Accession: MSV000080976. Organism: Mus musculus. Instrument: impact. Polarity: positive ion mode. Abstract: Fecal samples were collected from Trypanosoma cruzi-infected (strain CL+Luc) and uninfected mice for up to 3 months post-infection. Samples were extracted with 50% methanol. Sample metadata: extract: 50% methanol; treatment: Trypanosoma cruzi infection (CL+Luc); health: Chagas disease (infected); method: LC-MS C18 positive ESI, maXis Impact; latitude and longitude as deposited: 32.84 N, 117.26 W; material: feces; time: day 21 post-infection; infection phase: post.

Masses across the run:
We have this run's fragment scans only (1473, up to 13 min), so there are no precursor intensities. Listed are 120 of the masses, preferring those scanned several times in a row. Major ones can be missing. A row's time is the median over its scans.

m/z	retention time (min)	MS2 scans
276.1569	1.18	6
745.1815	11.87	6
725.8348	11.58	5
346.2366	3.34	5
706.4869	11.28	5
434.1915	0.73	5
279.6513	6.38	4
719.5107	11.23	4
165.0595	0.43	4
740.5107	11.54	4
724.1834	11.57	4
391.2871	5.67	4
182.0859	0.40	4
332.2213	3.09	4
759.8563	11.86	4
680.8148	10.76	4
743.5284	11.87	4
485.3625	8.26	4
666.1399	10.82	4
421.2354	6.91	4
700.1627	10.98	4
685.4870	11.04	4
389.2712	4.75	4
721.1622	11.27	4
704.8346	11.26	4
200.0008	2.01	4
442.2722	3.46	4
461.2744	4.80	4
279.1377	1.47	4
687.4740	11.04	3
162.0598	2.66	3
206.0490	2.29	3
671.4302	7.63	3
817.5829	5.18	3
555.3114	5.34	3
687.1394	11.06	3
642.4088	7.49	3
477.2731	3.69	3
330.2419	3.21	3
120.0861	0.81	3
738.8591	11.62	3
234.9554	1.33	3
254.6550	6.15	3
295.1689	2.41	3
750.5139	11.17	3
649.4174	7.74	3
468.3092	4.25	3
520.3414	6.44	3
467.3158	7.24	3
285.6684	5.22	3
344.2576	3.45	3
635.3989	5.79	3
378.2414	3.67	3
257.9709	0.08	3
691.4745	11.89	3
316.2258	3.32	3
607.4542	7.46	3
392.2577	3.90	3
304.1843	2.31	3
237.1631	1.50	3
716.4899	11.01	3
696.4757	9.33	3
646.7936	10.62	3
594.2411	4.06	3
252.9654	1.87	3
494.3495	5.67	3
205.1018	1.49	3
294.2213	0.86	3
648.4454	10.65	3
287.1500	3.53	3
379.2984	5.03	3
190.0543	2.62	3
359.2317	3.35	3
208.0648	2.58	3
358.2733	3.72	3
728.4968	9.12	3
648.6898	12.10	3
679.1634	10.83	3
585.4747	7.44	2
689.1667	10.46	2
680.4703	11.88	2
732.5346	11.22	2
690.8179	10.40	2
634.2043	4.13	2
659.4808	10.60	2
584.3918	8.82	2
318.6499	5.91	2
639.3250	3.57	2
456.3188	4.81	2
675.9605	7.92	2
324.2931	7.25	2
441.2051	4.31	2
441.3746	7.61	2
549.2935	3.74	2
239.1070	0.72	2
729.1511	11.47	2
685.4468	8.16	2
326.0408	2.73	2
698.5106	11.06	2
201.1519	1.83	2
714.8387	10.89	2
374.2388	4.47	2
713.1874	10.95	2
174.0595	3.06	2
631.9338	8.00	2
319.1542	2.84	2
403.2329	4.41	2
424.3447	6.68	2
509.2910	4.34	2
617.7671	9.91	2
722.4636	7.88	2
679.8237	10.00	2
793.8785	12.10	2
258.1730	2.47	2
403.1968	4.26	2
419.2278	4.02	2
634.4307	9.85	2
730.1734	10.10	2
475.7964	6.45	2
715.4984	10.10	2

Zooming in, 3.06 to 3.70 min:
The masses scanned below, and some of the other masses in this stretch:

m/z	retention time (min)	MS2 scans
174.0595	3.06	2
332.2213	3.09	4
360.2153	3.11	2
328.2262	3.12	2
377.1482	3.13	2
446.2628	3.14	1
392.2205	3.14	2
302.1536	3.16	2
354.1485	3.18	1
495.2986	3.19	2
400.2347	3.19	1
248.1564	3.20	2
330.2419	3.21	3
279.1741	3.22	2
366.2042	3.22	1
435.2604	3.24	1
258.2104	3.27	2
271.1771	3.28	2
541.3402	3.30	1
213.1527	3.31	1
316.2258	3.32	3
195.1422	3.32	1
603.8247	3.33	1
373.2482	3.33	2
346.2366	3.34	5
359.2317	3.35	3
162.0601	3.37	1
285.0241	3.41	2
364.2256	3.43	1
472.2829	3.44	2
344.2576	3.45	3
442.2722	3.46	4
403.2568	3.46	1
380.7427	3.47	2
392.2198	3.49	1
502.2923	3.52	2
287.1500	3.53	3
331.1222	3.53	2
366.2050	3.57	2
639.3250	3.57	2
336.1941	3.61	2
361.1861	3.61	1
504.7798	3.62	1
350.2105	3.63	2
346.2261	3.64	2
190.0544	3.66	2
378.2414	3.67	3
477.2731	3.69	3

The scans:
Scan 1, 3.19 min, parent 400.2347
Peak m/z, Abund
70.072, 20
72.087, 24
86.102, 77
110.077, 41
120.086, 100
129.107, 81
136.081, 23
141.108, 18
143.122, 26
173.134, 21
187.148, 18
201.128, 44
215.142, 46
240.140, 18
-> Low-mass fragments fit 173.134 C13H17+.

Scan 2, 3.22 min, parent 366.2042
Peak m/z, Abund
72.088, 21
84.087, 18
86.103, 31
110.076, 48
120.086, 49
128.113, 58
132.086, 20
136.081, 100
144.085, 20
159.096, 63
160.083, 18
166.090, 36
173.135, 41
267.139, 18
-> Ion formula probably C18H28N3O5+. Some main peaks are unassigned, so the spectrum may be mixed.

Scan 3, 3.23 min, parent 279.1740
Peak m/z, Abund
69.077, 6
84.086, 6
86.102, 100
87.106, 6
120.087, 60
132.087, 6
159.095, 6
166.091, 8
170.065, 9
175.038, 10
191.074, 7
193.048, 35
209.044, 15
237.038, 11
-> Ion formula probably C15H23N2O3+. A better scan would help confirm this. Some main peaks are unassigned, so the spectrum may be mixed.

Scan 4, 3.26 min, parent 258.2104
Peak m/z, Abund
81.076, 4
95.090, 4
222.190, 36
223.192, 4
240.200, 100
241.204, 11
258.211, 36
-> Losses from the precursor: H2O to 240.200, 2 H2O to 222.190.

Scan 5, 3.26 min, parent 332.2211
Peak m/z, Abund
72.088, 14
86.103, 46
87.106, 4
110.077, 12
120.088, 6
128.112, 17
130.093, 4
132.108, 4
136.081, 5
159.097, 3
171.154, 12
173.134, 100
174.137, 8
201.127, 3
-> Ion formula probably C15H30N3O5+. Some main peaks are unassigned, so the spectrum may be mixed.

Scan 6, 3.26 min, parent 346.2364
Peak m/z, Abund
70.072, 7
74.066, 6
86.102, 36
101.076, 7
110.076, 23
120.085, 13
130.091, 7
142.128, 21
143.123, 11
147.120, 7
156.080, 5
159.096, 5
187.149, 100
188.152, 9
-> Ion formula probably C16H32N3O5+. A better scan would help confirm this.

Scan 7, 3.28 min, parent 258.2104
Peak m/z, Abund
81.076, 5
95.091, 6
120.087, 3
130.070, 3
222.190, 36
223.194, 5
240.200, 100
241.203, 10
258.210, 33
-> Losses from the precursor: H2O to 240.200, 2 H2O to 222.190.

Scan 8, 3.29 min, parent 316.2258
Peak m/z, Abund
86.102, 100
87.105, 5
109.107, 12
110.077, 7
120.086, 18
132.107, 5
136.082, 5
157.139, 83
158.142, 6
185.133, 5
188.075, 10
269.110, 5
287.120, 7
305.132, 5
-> C15H30N3O4+; most likely C15H29N3O4 as [M+H]+. No structure assigned. Some main peaks are unassigned, so the spectrum may be mixed.

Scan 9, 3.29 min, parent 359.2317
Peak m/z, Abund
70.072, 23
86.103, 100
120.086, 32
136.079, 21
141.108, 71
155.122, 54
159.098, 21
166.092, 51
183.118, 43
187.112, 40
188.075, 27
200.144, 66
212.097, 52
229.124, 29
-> Ion formula probably C16H31N4O5+. A better scan would help confirm this. Some main peaks are unassigned, so the spectrum may be mixed.

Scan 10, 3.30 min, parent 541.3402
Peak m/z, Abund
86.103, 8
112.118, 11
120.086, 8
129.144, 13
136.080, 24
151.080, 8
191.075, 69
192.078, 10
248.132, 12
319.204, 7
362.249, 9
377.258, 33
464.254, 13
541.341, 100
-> C30H45N4O5+; most likely C30H44N4O5 as [M+H]+. No structure assigned.
Fragment ions: 319.204: C18H27N2O3+; 464.254: C27H34N3O4+; 541.341: C30H45N4O5+ precursor

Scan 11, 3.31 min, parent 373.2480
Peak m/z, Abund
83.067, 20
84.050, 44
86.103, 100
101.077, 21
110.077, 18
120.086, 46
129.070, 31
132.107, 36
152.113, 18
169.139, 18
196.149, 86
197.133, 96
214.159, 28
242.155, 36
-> Ion formula probably C17H33N4O5+. Some main peaks are unassigned, so the spectrum may be mixed.

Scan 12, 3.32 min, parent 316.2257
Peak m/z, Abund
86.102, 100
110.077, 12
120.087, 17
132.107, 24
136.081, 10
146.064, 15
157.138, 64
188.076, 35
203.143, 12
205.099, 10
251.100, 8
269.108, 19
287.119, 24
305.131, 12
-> C15H30N3O4+; most likely C15H29N3O4 as [M+H]+. No structure assigned. Some main peaks are unassigned, so the spectrum may be mixed.

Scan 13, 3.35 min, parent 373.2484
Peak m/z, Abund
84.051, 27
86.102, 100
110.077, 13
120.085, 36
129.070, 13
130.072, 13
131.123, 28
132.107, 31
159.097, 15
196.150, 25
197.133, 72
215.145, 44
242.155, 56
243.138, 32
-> C17H33N4O5+; most likely C17H32N4O5 as [M+H]+. No structure assigned.

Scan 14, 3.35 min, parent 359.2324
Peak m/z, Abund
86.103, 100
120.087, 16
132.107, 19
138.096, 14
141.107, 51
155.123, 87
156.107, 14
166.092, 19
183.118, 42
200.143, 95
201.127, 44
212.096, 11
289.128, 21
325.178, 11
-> Ion formula probably C16H31N4O5+. A better scan would help confirm this. Some main peaks are unassigned, so the spectrum may be mixed.

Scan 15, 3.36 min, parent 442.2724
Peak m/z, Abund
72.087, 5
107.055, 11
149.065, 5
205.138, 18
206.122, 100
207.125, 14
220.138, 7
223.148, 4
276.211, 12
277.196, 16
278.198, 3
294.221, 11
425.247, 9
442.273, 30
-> Ion formula probably C25H36N3O4+. A better scan would help confirm this. Some main peaks are unassigned, so the spectrum may be mixed.

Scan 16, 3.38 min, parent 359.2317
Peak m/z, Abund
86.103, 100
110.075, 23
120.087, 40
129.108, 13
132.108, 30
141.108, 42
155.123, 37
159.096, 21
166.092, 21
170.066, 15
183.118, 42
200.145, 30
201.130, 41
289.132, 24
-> Ion formula probably C16H31N4O5+. A better scan would help confirm this. Some main peaks are unassigned, so the spectrum may be mixed.

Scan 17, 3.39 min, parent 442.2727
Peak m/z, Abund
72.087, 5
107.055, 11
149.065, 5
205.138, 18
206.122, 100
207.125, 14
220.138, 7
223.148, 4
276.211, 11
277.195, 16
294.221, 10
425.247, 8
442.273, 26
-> Ion formula probably C25H36N3O4+. A better scan would help confirm this. Some main peaks are unassigned, so the spectrum may be mixed.

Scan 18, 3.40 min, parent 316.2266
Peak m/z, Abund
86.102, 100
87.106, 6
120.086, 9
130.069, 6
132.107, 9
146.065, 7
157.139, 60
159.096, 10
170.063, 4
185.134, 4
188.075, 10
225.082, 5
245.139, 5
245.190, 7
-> C15H30N3O4+; most likely C15H29N3O4 as [M+H]+. No structure assigned. Some main peaks are unassigned, so the spectrum may be mixed.

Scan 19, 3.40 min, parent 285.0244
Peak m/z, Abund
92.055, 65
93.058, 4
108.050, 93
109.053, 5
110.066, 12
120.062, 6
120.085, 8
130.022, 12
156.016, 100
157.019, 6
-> Ion formula probably C10H10ClN4O2S+. A better scan would help confirm this. Some main peaks are unassigned, so the spectrum may be mixed.

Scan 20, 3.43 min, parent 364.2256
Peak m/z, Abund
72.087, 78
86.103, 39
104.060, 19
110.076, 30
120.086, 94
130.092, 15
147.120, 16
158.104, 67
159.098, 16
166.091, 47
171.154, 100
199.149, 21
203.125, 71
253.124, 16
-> Ion formula probably C19H30N3O4+. Some main peaks are unassigned, so the spectrum may be mixed.

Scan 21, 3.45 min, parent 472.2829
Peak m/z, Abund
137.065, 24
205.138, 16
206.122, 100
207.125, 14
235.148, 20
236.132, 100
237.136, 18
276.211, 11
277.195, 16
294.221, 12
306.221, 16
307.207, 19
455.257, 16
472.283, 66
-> Ion formula probably C26H38N3O5+.
Fragment ions: 235.148: C18H19+; 307.207: C22H27O+; 455.257: C26H35N2O5+ loss of NH3; 472.283: C26H38N3O5+ precursor
Chance of each structure for C26H37N3O5 [M+H]+: 7% COc1cc(CCC(=O)NCCCN(CCCCN)C(=O)CCc2ccc(O)cc2)ccc1O (in silico); 3% COc1cc(CCC(=O)NCCCCNCCCNC(=O)CCc2ccc(O)cc2)ccc1O (in silico); 90% none of these

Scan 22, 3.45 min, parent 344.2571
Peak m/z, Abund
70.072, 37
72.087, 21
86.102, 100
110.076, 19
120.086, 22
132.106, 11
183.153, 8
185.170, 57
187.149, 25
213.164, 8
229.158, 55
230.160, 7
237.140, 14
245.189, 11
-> C17H34N3O4+; most likely C17H33N3O4 as [M+H]+. No structure assigned. Some main peaks are unassigned, so the spectrum may be mixed.

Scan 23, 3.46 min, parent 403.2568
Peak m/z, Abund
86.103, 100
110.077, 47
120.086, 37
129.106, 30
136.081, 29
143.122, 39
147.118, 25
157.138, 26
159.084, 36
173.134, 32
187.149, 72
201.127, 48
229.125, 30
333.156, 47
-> Ion formula probably C18H35N4O6+. A better scan would help confirm this. Some main peaks are unassigned, so the spectrum may be mixed.

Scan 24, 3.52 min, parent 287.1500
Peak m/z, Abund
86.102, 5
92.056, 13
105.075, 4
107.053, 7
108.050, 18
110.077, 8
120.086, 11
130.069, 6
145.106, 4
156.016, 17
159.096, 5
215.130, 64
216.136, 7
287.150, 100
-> Ion formula probably C12H24NaO6+. A better scan would help confirm this.

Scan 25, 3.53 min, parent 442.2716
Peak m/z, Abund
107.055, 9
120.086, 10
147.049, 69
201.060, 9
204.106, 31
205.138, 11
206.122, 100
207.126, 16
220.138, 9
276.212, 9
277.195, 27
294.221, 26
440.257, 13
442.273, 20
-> The ion is C25H36N3O4+. A better scan would help confirm this. Some main peaks are unassigned, so the spectrum may be mixed.

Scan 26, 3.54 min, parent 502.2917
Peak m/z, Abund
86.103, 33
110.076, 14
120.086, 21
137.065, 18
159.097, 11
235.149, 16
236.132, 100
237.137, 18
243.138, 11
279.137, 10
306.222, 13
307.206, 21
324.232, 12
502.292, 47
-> Ion formula probably C27H40N3O6+.
Fragment ions: 235.149: C18H19+; 243.138: C16H19O2+; 502.292: C27H40N3O6+ precursor
Chance of each structure for C27H39N3O6 [M+H]+: 9% COc1cc(CCC(=O)NCCCN(CCCCN)C(=O)CCc2ccc(O)c(OC)c2)ccc1O (in silico); 4% COc1cc(CCC(=O)NCCCCNCCCNC(=O)CCc2ccc(O)c(OC)c2)ccc1O (in silico); 87% none of these

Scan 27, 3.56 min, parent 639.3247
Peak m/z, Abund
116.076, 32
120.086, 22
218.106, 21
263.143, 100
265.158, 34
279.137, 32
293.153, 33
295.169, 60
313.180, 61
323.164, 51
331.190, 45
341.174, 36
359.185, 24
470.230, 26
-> Ion formula probably C30H47N4O11+.
Chance of each structure for C30H46N4O11 [M+H]+: 14% CC(C)CC(NC(=O)C(NCC(=O)C(O)C(O)C(O)CO)C(C)O)C(=O)NC(Cc1ccccc1)C(=O)N1CCCC1C(=O)O (in silico); 86% none of these

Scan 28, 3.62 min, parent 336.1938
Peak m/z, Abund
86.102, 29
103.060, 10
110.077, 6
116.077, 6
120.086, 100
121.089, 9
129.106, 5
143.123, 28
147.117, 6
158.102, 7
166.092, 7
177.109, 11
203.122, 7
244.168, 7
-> The ion is C17H26N3O4+. Some main peaks are unassigned, so the spectrum may be mixed.

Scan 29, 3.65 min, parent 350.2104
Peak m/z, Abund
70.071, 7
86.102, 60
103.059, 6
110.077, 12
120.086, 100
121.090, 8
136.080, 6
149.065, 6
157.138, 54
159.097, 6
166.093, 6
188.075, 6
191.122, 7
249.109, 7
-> The ion is C18H28N3O4+. A better scan would help confirm this. Some main peaks are unassigned, so the spectrum may be mixed.

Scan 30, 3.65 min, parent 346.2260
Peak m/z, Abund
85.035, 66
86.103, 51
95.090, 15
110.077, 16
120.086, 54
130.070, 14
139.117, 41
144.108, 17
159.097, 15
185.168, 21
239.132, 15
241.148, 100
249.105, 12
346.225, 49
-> Ion formula probably C17H32NO6+. Some main peaks are unassigned, so the spectrum may be mixed.

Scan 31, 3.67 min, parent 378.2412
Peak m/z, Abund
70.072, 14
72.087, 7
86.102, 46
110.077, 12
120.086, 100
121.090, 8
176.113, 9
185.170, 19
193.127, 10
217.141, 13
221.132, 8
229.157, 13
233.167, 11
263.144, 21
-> Ion formula probably C20H32N3O4+. Some main peaks are unassigned, so the spectrum may be mixed.

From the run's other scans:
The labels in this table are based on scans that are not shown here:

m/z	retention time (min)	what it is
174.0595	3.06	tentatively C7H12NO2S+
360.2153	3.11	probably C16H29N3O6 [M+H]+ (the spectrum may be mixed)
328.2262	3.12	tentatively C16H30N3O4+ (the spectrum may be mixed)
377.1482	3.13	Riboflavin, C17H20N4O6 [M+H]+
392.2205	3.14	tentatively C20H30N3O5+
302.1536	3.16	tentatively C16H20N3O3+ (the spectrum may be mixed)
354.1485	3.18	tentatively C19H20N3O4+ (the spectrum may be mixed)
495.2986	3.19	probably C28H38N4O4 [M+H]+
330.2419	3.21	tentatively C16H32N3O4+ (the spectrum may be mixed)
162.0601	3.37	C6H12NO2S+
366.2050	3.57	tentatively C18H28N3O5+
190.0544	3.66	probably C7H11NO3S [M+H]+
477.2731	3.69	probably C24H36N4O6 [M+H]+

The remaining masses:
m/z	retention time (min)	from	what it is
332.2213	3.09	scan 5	tentatively C15H30N3O5+ (the spectrum may be mixed)
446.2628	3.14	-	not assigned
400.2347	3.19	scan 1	not assigned
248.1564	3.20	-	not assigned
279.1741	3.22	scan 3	tentatively C15H23N2O3+ (the spectrum may be mixed)
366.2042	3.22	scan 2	tentatively C18H28N3O5+ (the spectrum may be mixed)
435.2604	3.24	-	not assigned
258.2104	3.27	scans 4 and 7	not assigned
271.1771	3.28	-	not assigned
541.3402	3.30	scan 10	probably C30H44N4O5 [M+H]+
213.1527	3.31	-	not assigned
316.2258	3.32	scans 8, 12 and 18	probably C15H29N3O4 [M+H]+ (the spectrum may be mixed)
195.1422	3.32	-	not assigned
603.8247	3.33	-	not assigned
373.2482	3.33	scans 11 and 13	probably C17H32N4O5 [M+H]+
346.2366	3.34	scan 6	tentatively C16H32N3O5+
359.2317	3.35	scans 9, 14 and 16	tentatively C16H31N4O5+ (the spectrum may be mixed)
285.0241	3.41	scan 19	tentatively C10H10ClN4O2S+ (the spectrum may be mixed)
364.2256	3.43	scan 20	tentatively C19H30N3O4+ (the spectrum may be mixed)
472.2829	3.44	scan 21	tentatively C26H38N3O5+
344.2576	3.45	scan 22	probably C17H33N3O4 [M+H]+ (the spectrum may be mixed)
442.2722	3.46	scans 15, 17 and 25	tentatively C25H36N3O4+ (the spectrum may be mixed)
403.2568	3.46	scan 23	tentatively C18H35N4O6+ (the spectrum may be mixed)
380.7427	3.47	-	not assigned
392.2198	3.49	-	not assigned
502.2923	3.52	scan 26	tentatively C27H40N3O6+
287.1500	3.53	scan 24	tentatively C12H24NaO6+
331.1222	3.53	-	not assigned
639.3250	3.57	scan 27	tentatively C30H47N4O11+
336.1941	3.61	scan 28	probably C17H26N3O4+ (the spectrum may be mixed)
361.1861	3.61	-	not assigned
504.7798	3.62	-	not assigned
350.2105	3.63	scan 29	probably C18H28N3O4+ (the spectrum may be mixed)
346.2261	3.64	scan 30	tentatively C17H32NO6+ (the spectrum may be mixed)
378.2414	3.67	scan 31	tentatively C20H32N3O4+ (the spectrum may be mixed)